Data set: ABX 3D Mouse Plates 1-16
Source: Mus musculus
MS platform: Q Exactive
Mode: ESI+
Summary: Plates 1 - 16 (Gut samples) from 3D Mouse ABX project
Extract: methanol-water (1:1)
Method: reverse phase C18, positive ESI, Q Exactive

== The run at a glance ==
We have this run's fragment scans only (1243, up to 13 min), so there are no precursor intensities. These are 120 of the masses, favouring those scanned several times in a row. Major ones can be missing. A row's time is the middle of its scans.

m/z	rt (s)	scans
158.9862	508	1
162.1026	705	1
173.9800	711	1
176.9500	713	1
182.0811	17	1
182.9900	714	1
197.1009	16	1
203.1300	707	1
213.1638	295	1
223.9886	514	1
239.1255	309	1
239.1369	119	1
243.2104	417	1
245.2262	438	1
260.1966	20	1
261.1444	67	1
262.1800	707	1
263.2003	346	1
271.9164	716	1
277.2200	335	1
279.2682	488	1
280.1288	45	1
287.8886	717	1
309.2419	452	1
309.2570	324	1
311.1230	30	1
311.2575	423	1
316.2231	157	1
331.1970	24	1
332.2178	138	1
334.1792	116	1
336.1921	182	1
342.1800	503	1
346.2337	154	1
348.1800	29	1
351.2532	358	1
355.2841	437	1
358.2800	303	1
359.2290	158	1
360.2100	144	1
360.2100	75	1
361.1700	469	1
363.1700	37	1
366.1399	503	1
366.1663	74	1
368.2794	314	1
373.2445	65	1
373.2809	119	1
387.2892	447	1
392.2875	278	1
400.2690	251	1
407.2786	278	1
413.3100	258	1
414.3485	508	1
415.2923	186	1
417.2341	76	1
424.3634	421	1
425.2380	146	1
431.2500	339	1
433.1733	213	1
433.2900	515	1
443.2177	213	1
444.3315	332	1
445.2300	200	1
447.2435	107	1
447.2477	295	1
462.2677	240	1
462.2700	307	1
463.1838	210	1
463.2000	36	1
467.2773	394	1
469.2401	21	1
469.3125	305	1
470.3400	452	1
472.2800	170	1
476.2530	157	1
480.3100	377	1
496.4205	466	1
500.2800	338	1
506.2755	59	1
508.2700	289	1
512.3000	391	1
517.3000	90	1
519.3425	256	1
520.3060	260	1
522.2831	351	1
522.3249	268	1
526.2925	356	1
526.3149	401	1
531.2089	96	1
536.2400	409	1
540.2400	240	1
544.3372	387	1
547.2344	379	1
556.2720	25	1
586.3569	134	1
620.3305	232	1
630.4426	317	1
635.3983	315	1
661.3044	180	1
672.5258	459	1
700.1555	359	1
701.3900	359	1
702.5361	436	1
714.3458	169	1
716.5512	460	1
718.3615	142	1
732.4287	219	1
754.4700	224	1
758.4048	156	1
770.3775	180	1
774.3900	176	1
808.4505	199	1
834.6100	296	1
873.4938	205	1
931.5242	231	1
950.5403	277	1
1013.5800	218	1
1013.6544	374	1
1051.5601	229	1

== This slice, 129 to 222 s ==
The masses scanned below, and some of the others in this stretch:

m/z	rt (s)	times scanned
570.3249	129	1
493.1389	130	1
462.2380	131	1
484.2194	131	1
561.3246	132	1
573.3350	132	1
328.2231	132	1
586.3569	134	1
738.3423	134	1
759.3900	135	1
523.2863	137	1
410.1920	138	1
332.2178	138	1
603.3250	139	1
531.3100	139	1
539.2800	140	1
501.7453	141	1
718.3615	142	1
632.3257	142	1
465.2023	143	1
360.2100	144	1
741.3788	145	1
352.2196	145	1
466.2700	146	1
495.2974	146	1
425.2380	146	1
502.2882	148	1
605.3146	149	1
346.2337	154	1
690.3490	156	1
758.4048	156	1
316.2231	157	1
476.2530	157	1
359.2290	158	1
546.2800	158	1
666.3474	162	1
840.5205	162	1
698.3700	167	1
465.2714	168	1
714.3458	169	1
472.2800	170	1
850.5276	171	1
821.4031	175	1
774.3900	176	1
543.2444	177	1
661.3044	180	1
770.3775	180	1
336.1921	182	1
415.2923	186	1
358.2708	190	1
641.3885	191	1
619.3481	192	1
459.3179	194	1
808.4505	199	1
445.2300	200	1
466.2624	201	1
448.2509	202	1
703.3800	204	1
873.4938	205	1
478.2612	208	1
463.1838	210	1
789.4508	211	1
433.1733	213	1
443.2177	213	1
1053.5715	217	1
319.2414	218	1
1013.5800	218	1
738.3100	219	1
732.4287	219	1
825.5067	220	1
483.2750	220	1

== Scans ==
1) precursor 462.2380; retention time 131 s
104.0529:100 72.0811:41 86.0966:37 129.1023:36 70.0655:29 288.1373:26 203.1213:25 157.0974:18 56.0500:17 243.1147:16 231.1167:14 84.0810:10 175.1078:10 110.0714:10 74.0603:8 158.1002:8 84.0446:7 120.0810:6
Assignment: Tentative composition C19H36N5O6S+. (p = 0.53).
Fragment ions:
56.0500 = C3H6N+
70.0655 = C4H8N+
72.0811 = C4H10N+
74.0603 = C3H8NO+
84.0446 = C4H6NO+
84.0810 = C5H10N+
86.0966 = C5H12N+
104.0529 = C4H10NS+
110.0714 = C5H8N3+
120.0810 = C8H10N+
157.0974 = C7H13N2O2+
175.1078 = C7H15N2O3+
203.1213 = C9H19N2OS+
243.1147 = C9H17N5OS+•
288.1373 = C12H22N3O3S+ (loss of C7H14N2O3)

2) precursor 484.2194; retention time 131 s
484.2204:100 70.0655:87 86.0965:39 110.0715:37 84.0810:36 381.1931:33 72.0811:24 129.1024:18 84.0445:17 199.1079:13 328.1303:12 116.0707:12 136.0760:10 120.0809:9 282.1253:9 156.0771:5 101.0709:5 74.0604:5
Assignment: Low-mass fragments fit 156.0771 C6H10N3O2+, 136.0760 C8H10NO+, 120.0809 C8H10N+, 116.0707 C5H10NO2+, 110.0715 C5H8N3+, 101.0709 C4H9N2O+, 86.0965 C5H12N+, 84.0810 C5H10N+, 84.0445 C4H6NO+, 74.0604 C3H8NO+, 72.0811 C4H10N+, 70.0655 C4H8N+. Commonly read as 110.0715 (histidine immonium), 86.0965 (leucine or isoleucine immonium), 84.0810 (lysine or pipecolate immonium), though other structures fit. Formula: undetermined. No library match.

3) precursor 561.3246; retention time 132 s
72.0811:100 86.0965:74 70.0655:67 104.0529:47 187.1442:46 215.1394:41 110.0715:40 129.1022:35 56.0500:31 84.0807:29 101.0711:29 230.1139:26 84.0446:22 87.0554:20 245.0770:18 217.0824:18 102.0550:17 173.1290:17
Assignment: Low-mass fragments fit 173.1290 C8H17N2O2+, 110.0715 C5H8N3+, 102.0550 C4H8NO2+, 101.0711 C4H9N2O+, 87.0554 C3H7N2O+, 86.0965 C5H12N+, 84.0807 C5H10N+, 84.0446 C4H6NO+, 72.0811 C4H10N+, 70.0655 C4H8N+, 56.0500 C3H6N+. Commonly read as 110.0715 (histidine immonium), 86.0965 (leucine or isoleucine immonium), 84.0807 (lysine or pipecolate immonium), though other structures fit. Tentative formulas, best first: C24H45N6O9+, score 0.41. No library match.

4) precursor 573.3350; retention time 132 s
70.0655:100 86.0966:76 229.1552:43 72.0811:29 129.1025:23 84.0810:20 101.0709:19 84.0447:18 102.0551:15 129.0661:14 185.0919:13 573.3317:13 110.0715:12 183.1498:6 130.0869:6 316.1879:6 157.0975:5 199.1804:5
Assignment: Tentative composition C24H45N8O8+. This ion alone may not settle the call. (p = 0.72).
Fragment ions:
70.0655 = C4H8N+
72.0811 = C4H10N+
84.0447 = C4H6NO+
84.0810 = C5H10N+
86.0966 = C5H12N+
101.0709 = C4H9N2O+
102.0551 = C4H8NO2+
110.0715 = C5H8N3+
129.0661 = C5H9N2O2+
130.0869 = C6H12NO2+
157.0975 = C7H13N2O2+
183.1498 = C10H19N2O+
185.0919 = C8H13N2O3+
199.1804 = C11H23N2O+
229.1552 = C11H21N2O3+
316.1879 = C14H26N3O5+
573.3317 = precursor

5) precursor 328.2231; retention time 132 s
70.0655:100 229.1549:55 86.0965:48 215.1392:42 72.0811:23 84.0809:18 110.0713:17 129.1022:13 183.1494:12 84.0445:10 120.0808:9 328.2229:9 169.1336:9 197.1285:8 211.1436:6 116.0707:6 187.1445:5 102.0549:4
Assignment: [M+H]+ of C16H29N3O4; a weak lead is CCC(C)C(NC(=O)C1CCCN1C(=O)C(N)C(C)C)C(=O)O or something close to it. (p = 0.52).
Candidates for C16H29N3O4 [M+H]+, with the chance of each:
CCC(C)C(NC(=O)C1CCCN1C(=O)C(N)C(C)C)C(=O)O, p=0.32
Diprotin B, CC(C)CC(NC(=O)C1CCCN1C(=O)C(N)C(C)C)C(=O)O, p=0.21
Ile-Pro-Val, CCC(C)C(N)C(=O)N1CCCC1C(=O)NC(C(=O)O)C(C)C, p=0.04
not listed, p=0.43
Fragment ions:
70.0655 = C4H8N+
72.0811 = C4H10N+
84.0445 = C4H6NO+
84.0809 = C5H10N+
86.0965 = C5H12N+
102.0549 = C4H8NO2+
110.0713 = C5H8N3+
116.0707 = C5H10NO2+
120.0808 = C8H10N+
169.1336 = C9H17N2O+ (loss of C7H13NO3)
183.1494 = C10H19N2O+ (loss of C6H11NO3)
187.1445 = C9H19N2O2+ (loss of C7H11NO2)
197.1285 = C10H17N2O2+ (loss of C6H13NO2)
211.1436 = C11H19N2O2+ (loss of C5H11NO2)
215.1392 = C10H19N2O3+ (loss of C6H11NO)
229.1549 = C11H21N2O3+ (loss of C5H9NO)
328.2229 = precursor

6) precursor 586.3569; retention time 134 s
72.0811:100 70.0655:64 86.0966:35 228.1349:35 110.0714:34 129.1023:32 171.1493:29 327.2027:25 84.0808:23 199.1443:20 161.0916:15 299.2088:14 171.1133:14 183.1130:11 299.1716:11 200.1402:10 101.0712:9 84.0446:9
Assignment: Tentative composition C26H48N7O8+. (p = 0.71).
Fragment ions:
70.0655 = C4H8N+
72.0811 = C4H10N+
84.0446 = C4H6NO+
84.0808 = C5H10N+
86.0966 = C5H12N+
101.0712 = C4H9N2O+
110.0714 = C5H8N3+
161.0916 = C6H13N2O3+
171.1133 = C8H15N2O2+
171.1493 = C9H19N2O+
183.1130 = C9H15N2O2+
199.1443 = C10H19N2O2+
200.1402 = C9H18N3O2+
228.1349 = C10H18N3O3+
299.1716 = C13H23N4O4+
299.2088 = C14H27N4O3+

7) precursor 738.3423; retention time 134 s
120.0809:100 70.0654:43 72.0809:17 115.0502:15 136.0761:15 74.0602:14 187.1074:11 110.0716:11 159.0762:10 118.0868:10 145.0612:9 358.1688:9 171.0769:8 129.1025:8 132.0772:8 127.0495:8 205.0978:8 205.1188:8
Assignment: Low-mass fragments fit 171.0769 C7H11N2O3+, 159.0762 C6H11N2O3+, 145.0612 C5H9N2O3+, 136.0761 C8H10NO+, 120.0809 C8H10N+, 118.0868 C5H12NO2+, 115.0502 C4H7N2O2+, 110.0716 C5H8N3+, 74.0602 C3H8NO+, 72.0809 C4H10N+, 70.0654 C4H8N+. Commonly read as 136.0761 (tyrosine immonium), 120.0809 (phenylalanine immonium), 70.0654 (proline immonium), though other structures fit. Formula: undetermined. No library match.

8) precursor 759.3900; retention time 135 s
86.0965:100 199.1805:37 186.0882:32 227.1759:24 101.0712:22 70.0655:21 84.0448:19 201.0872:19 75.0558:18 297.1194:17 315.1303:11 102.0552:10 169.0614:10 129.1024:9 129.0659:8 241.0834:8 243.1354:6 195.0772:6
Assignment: Low-mass fragments fit 169.0614 C7H9N2O3+, 129.0659 C5H9N2O2+, 102.0552 C4H8NO2+, 101.0712 C4H9N2O+, 86.0965 C5H12N+, 84.0448 C4H6NO+, 75.0558 C2H7N2O+, 70.0655 C4H8N+. Commonly read as 86.0965 (leucine or isoleucine immonium), 84.0448 (glutamate or glutamine fragment), 70.0655 (proline immonium), though other structures fit. Formula: undetermined. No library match.

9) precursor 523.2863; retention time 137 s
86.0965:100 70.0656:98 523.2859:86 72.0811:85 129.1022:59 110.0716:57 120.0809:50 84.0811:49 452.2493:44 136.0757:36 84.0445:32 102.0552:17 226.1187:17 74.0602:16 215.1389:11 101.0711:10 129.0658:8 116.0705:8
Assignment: Tentative composition C22H40N6NaO7+. This ion alone may not settle the call. (p = 0.71).
Fragment ions:
70.0656 = C4H8N+
72.0811 = C4H10N+
74.0602 = C3H8NO+
84.0445 = C4H6NO+
84.0811 = C5H10N+
86.0965 = C5H12N+
101.0711 = C4H9N2O+
102.0552 = C4H8NO2+
110.0716 = C5H8N3+
116.0705 = C5H10NO2+
120.0809 = C8H10N+
129.0658 = C5H9N2O2+
136.0757 = C8H10NO+
215.1389 = C10H19N2O3+
226.1187 = C10H16N3O3+
523.2859 = precursor

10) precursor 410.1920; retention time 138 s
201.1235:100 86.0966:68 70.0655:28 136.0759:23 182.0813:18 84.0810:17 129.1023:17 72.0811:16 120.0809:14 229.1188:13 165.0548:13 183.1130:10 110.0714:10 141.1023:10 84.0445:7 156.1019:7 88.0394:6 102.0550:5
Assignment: [M+H]+ of C19H27N3O7; a weak lead is Asp-Ile-Tyr, CCC(C)C(NC(=O)C(N)CC(=O)O)C(=O)NC(Cc1ccc(O)cc1)C(=O)O or something close to it. (p = 0.52). Class: Polypeptides.
Candidates for C19H27N3O7 [M+H]+, with the chance of each:
Asp-Ile-Tyr, CCC(C)C(NC(=O)C(N)CC(=O)O)C(=O)NC(Cc1ccc(O)cc1)C(=O)O, p=0.32
Asp-Leu-Tyr, CC(C)CC(NC(=O)C(N)CC(=O)O)C(=O)NC(Cc1ccc(O)cc1)C(=O)O, p=0.08
not listed, p=0.60
Fragment ions:
70.0655 = C4H8N+
72.0811 = C4H10N+
84.0445 = C4H6NO+
84.0810 = C5H10N+
86.0966 = C5H12N+
88.0394 = C3H6NO2+
102.0550 = C4H8NO2+
110.0714 = C5H8N3+
120.0809 = C8H10N+
136.0759 = C8H10NO+
141.1023 = C7H13N2O+
156.1019 = C8H14NO2+
165.0548 = C9H9O3+
182.0813 = C9H12NO3+
183.1130 = C9H15N2O2+
201.1235 = C9H17N2O3+
229.1188 = C10H17N2O4+ (loss of C9H11NO3)

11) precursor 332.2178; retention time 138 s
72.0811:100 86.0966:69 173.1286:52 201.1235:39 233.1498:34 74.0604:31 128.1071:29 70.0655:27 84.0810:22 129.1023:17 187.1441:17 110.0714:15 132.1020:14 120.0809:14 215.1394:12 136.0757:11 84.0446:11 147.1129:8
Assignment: C15H30N3O5+; most likely C15H29N3O5 as [M+H]+. No structure assigned. (p = 0.97). Class: Polypeptides.
Candidates for C15H29N3O5 [M+H]+, with the chance of each:
Leu-Thr-Val, CC(C)CC(N)C(=O)NC(C(=O)NC(C(=O)O)C(C)C)C(C)O, p=0.07
Val-Thr-Leu, CC(C)CC(NC(=O)C(NC(=O)C(N)C(C)C)C(C)O)C(=O)O, p=0.07
not listed, p=0.86
Fragment ions:
70.0655 = C4H8N+
72.0811 = C4H10N+
74.0604 = C3H8NO+
84.0446 = C4H6NO+
84.0810 = C5H10N+
86.0966 = C5H12N+
110.0714 = C5H8N3+
120.0809 = C8H10N+
128.1071 = C7H14NO+
132.1020 = C6H14NO2+
136.0757 = C8H10NO+
147.1129 = C6H15N2O2+ (loss of C9H15NO3)
173.1286 = C8H17N2O2+ (loss of C7H13NO3)
187.1441 = C9H19N2O2+ (loss of C6H11NO3)
201.1235 = C9H17N2O3+ (loss of C6H13NO2)
215.1394 = C10H19N2O3+ (loss of C5H11NO2)
233.1498 = C10H21N2O4+ (loss of C5H9NO)

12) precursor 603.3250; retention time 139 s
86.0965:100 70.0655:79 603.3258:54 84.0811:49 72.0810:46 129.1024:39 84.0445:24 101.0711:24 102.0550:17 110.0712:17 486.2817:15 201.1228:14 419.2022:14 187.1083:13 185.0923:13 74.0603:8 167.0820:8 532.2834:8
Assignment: C26H44N8NaO7+; most likely C26H44N8O7 as [M+Na]+. No structure assigned. (p = 0.80). Class: Polypeptides. This ion alone may not settle the call.
Fragment ions:
70.0655 = C4H8N+
72.0810 = C4H10N+
74.0603 = C3H8NO+
84.0445 = C4H6NO+
84.0811 = C5H10N+
86.0965 = C5H12N+
101.0711 = C4H9N2O+
102.0550 = C4H8NO2+
110.0712 = C5H8N3+
167.0820 = C8H11N2O2+
185.0923 = C8H13N2O3+
187.1083 = C8H15N2O3+
201.1228 = C9H17N2O3+
419.2022 = C17H28N6NaO5+ (loss of C9H16N2O2)
603.3258 = precursor

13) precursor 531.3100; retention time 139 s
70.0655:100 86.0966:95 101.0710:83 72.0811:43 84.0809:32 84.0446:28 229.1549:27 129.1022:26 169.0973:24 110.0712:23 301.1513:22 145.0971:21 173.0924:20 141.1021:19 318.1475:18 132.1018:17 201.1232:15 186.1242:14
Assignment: Low-mass fragments fit 173.0924 C7H13N2O3+, 169.0973 C8H13N2O2+, 145.0971 C6H13N2O2+, 141.1021 C7H13N2O+, 132.1018 C6H14NO2+, 110.0712 C5H8N3+, 101.0710 C4H9N2O+, 86.0966 C5H12N+, 84.0809 C5H10N+, 84.0446 C4H6NO+, 72.0811 C4H10N+, 70.0655 C4H8N+. Commonly read as 110.0712 (histidine immonium), 86.0966 (leucine or isoleucine immonium), 84.0809 (lysine or pipecolate immonium), though other structures fit. Formula: undetermined. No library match.

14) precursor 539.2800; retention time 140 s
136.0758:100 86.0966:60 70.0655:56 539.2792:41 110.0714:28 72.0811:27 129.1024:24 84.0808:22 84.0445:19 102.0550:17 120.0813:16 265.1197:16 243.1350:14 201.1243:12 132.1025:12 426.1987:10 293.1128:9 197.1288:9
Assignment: Tentative composition C24H39N6O8+. This ion alone may not settle the call. (p = 0.66).
Fragment ions:
70.0655 = C4H8N+
72.0811 = C4H10N+
84.0445 = C4H6NO+
84.0808 = C5H10N+
86.0966 = C5H12N+
102.0550 = C4H8NO2+
110.0714 = C5H8N3+
120.0813 = C8H10N+
132.1025 = C6H14NO2+
136.0758 = C8H10NO+
197.1288 = C10H17N2O2+
201.1243 = C9H17N2O3+
265.1197 = C14H13N6+
293.1128 = C14H17N2O5+
426.1987 = C18H28N5O7+ (loss of C6H11NO)
539.2792 = precursor

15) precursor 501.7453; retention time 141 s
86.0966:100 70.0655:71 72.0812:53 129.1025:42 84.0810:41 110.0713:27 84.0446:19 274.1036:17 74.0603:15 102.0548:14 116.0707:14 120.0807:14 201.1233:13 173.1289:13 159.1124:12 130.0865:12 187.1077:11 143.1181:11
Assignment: Low-mass fragments fit 173.1289 C8H17N2O2+, 143.1181 C7H15N2O+, 130.0865 C6H12NO2+, 120.0807 C8H10N+, 116.0707 C5H10NO2+, 110.0713 C5H8N3+, 102.0548 C4H8NO2+, 86.0966 C5H12N+, 84.0810 C5H10N+, 84.0446 C4H6NO+, 74.0603 C3H8NO+, 72.0812 C4H10N+, 70.0655 C4H8N+. Commonly read as 110.0713 (histidine immonium), 86.0966 (leucine or isoleucine immonium), 84.0810 (lysine or pipecolate immonium), though other structures fit. Formula: undetermined. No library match.

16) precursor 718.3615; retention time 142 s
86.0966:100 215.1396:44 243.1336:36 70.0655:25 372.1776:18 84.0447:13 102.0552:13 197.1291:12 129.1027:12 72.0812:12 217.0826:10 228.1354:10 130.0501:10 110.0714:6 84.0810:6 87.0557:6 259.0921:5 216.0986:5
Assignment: Tentative composition C30H52N7O13+. (p = 0.65).
Fragment ions:
70.0655 = C4H8N+
72.0812 = C4H10N+
84.0447 = C4H6NO+
84.0810 = C5H10N+
86.0966 = C5H12N+
87.0557 = C3H7N2O+
102.0552 = C4H8NO2+
110.0714 = C5H8N3+
130.0501 = C5H8NO3+
197.1291 = C10H17N2O2+
215.1396 = C10H19N2O3+
243.1336 = C11H19N2O4+
259.0921 = C10H15N2O6+

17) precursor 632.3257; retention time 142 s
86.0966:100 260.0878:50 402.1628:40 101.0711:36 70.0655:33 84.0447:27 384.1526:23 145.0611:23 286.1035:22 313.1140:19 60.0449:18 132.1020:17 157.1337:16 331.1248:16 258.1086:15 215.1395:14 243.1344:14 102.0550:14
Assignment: C26H46N7O11+; most likely C26H45N7O11 as [M+H]+. No structure assigned. (p = 0.75).
Fragment ions:
60.0449 = C2H6NO+
70.0655 = C4H8N+
84.0447 = C4H6NO+
86.0966 = C5H12N+
101.0711 = C4H9N2O+
102.0550 = C4H8NO2+
132.1020 = C6H14NO2+
145.0611 = C5H9N2O3+
157.1337 = C8H17N2O+
215.1395 = C10H19N2O3+
243.1344 = C11H19N2O4+
258.1086 = C10H16N3O5+
260.0878 = C9H14N3O6+
286.1035 = C11H16N3O6+
384.1526 = C15H22N5O7+
402.1628 = C15H24N5O8+

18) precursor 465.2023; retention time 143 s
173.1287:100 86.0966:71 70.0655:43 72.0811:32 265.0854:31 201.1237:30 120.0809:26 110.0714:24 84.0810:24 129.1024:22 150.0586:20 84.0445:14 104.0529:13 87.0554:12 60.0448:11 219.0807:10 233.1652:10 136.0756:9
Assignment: Low-mass fragments fit 173.1287 C8H17N2O2+, 136.0756 C8H10NO+, 120.0809 C8H10N+, 110.0714 C5H8N3+, 87.0554 C3H7N2O+, 86.0966 C5H12N+, 84.0810 C5H10N+, 84.0445 C4H6NO+, 72.0811 C4H10N+, 70.0655 C4H8N+, 60.0448 C2H6NO+. Commonly read as 120.0809 (phenylalanine immonium), 110.0714 (histidine immonium), 86.0966 (leucine or isoleucine immonium), though other structures fit. Formula: undetermined. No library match.

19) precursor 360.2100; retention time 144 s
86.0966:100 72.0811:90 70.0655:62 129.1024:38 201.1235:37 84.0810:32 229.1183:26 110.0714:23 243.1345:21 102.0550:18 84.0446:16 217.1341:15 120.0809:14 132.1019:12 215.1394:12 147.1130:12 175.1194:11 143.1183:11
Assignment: Low-mass fragments fit 147.1130 C6H15N2O2+, 143.1183 C7H15N2O+, 132.1019 C6H14NO2+, 120.0809 C8H10N+, 110.0714 C5H8N3+, 102.0550 C4H8NO2+, 86.0966 C5H12N+, 84.0810 C5H10N+, 84.0446 C4H6NO+, 72.0811 C4H10N+, 70.0655 C4H8N+. Commonly read as 110.0714 (histidine immonium), 86.0966 (leucine or isoleucine immonium), 84.0810 (lysine or pipecolate immonium), though other structures fit. Tentative formulas, best first: C20H30N3OS+, score 0.11. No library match.

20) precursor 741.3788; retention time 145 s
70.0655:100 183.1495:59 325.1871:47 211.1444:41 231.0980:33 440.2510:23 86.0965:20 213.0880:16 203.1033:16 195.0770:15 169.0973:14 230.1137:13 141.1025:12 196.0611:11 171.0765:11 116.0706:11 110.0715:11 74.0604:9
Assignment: C32H53N8O12+; most likely C32H52N8O12 as [M+H]+. No structure assigned. (p = 0.71).
Candidates for C32H52N8O12 [M+H]+, with the chance of each:
CC(C)CC(NC(=O)C1CCCN1C(=O)C(C)NC(=O)C(CCC(=O)O)NC(=O)C(N)C(C)O)C(=O)NC(CC(N)=O)C(=O)N1CCCC1C(=O)O (in silico), p=0.12
not listed, p=0.88
Fragment ions:
70.0655 = C4H8N+
74.0604 = C3H8NO+
86.0965 = C5H12N+
110.0715 = C5H8N3+
116.0706 = C5H10NO2+
141.1025 = C7H13N2O+
169.0973 = C8H13N2O2+
171.0765 = C7H11N2O3+
183.1495 = C10H19N2O+
195.0770 = C9H11N2O3+
211.1444 = C11H19N2O2+
230.1137 = C9H16N3O4+
231.0980 = C9H15N2O5+

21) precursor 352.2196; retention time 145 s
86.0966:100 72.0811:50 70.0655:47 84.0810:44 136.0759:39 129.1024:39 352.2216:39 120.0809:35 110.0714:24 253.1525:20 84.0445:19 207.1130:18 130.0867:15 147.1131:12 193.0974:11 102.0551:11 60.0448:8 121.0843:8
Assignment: C16H31N3NaO4+; most likely C16H31N3O4 as [M+Na]+. No structure assigned. (p = 0.83).
Fragment ions:
60.0448 = C2H6NO+
70.0655 = C4H8N+
72.0811 = C4H10N+
84.0445 = C4H6NO+
84.0810 = C5H10N+
86.0966 = C5H12N+
102.0551 = C4H8NO2+
110.0714 = C5H8N3+
120.0809 = C8H10N+
130.0867 = C6H12NO2+
136.0759 = C8H10NO+
147.1131 = C6H15N2O2+
193.0974 = C10H13N2O2+
253.1525 = C11H22N2NaO3+ (loss of C5H9NO)
352.2216 = precursor

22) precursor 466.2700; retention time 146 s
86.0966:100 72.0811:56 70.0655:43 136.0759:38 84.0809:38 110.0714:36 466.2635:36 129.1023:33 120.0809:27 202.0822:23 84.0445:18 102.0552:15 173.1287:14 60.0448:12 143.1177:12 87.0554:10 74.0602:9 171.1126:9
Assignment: Tentative formulas, best first: C27H36N3O4+, score 0.70. If right, neutral C27H35N3O4, [M+H]+. Assuming C27H36N3O4+: assigned ions: 202.0822 C7H12N3O4+, 173.1287 C8H17N2O2+, 171.1126 C8H15N2O2+, 143.1177 C7H15N2O+, 136.0759 C8H10NO+, 120.0809 C8H10N+, 110.0714 C5H8N3+, 102.0552 C4H8NO2+, 87.0554 C3H7N2O+, 86.0966 C5H12N+, 84.0809 C5H10N+, 84.0445 C4H6NO+, 74.0602 C3H8NO+, 72.0811 C4H10N+, 70.0655 C4H8N+, 60.0448 C2H6NO+. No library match.

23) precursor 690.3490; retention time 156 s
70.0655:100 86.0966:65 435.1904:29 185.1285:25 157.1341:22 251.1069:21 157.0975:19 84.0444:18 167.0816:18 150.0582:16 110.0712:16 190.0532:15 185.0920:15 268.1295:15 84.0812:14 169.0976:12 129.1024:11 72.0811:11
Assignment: C29H52N7O10S+; most likely C29H51N7O10S as [M+H]+. No structure assigned. (p = 0.92). Class: Polypeptides.
Fragment ions:
70.0655 = C4H8N+
72.0811 = C4H10N+
84.0444 = C4H6NO+
84.0812 = C5H10N+
86.0966 = C5H12N+
110.0712 = C5H8N3+
150.0582 = C5H12NO2S+
157.0975 = C7H13N2O2+
157.1341 = C8H17N2O+
167.0816 = C8H11N2O2+
169.0976 = C8H13N2O2+
185.0920 = C8H13N2O3+
185.1285 = C9H17N2O2+
190.0532 = C7H12NO3S+
268.1295 = C12H18N3O4+
435.1904 = C17H31N4O7S+

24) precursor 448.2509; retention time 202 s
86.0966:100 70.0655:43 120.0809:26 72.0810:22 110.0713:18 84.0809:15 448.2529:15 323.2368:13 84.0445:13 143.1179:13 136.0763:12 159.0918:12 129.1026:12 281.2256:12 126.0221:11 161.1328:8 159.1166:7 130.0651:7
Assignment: The ion is C25H38NO4S+. This ion alone may not settle the call. (p = 0.95).
Fragment ions:
70.0655 = C4H8N+
72.0810 = C4H10N+
84.0445 = C4H6NO+
84.0809 = C5H10N+
86.0966 = C5H12N+
120.0809 = C8H10N+
126.0221 = C2H8NO3S+
130.0651 = C9H8N+
136.0763 = C8H10NO+
159.1166 = C12H15+
161.1328 = C12H17+
281.2256 = C21H29+ (loss of C4H9NO4S)
323.2368 = C23H31O+ (loss of C2H7NO3S)
448.2529 = precursor

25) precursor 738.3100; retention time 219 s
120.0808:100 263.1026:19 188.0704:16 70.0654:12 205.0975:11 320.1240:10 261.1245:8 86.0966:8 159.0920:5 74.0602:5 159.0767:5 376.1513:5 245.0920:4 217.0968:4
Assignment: The ion is C35H44N7O11+. (p = 0.92).
Fragment ions:
70.0654 = C4H8N+
74.0602 = C3H8NO+
86.0966 = C5H12N+
120.0808 = C8H10N+
159.0767 = C6H11N2O3+
159.0920 = C10H11N2+
188.0704 = C11H10NO2+
205.0975 = C11H13N2O2+
217.0968 = C12H13N2O2+
245.0920 = C13H13N2O3+
261.1245 = C14H17N2O3+
263.1026 = C13H15N2O4+
320.1240 = C15H18N3O5+

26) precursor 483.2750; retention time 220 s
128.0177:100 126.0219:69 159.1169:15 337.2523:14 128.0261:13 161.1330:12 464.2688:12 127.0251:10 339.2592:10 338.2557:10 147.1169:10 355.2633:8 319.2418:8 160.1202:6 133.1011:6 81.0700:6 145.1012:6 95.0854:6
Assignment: Low-mass fragments fit 161.1330 C12H17+, 159.1169 C12H15+, 147.1169 C11H15+, 145.1012 C11H13+, 133.1011 C10H13+, 95.0854 C7H11+, 81.0700 C6H9+. Formula: undetermined. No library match.

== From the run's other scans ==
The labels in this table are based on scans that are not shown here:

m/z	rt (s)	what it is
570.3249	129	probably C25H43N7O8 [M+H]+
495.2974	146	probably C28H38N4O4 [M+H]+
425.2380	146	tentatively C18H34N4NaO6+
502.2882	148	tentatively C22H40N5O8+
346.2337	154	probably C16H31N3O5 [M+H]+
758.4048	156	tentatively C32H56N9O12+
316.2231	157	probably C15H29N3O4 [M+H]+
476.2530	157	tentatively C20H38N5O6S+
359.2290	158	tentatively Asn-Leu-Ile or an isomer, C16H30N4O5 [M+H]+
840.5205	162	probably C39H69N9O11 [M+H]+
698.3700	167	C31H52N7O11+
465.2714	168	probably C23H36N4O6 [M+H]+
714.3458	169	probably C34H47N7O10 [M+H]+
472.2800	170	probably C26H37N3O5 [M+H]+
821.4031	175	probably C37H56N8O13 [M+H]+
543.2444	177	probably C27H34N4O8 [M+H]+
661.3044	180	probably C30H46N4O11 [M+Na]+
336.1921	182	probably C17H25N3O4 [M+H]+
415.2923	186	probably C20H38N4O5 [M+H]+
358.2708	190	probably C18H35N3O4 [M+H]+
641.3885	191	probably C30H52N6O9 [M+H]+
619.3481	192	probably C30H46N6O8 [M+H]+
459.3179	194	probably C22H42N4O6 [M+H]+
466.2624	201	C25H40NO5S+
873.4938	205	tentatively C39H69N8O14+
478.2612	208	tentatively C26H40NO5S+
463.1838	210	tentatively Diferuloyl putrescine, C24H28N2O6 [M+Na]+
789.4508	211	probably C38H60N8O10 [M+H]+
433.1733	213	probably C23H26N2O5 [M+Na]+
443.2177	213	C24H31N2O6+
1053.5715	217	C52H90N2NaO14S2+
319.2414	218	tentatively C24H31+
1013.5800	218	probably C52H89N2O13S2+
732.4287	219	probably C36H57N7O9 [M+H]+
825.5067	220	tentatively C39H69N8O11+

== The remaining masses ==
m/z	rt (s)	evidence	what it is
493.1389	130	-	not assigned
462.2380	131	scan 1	tentatively C19H36N5O6S+
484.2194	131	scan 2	not assigned
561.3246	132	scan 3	not assigned
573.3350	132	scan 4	tentatively C24H45N8O8+
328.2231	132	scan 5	tentatively CCC(C)C(NC(=O)C1CCCN1C(=O)C(N)C(C)C)C(=O)O or an isomer, C16H29N3O4 [M+H]+
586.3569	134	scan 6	tentatively C26H48N7O8+
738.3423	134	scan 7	not assigned
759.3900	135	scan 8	not assigned
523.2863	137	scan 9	tentatively C22H40N6NaO7+
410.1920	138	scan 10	tentatively Asp-Ile-Tyr or an isomer, C19H27N3O7 [M+H]+
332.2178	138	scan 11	probably C15H29N3O5 [M+H]+
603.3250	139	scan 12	probably C26H44N8O7 [M+Na]+
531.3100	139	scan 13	not assigned
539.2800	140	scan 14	tentatively C24H39N6O8+
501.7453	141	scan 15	not assigned
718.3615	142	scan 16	tentatively C30H52N7O13+
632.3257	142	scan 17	probably C26H45N7O11 [M+H]+
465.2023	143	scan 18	not assigned
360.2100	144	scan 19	not assigned
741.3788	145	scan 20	probably C32H52N8O12 [M+H]+
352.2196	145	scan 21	probably C16H31N3O4 [M+Na]+
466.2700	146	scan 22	not assigned
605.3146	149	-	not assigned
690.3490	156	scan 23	probably C29H51N7O10S [M+H]+
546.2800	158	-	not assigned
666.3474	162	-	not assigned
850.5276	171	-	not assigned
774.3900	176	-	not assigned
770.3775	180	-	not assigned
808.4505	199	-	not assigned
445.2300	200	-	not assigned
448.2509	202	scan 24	probably C25H38NO4S+
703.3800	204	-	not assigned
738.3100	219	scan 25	C35H44N7O11+
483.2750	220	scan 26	not assigned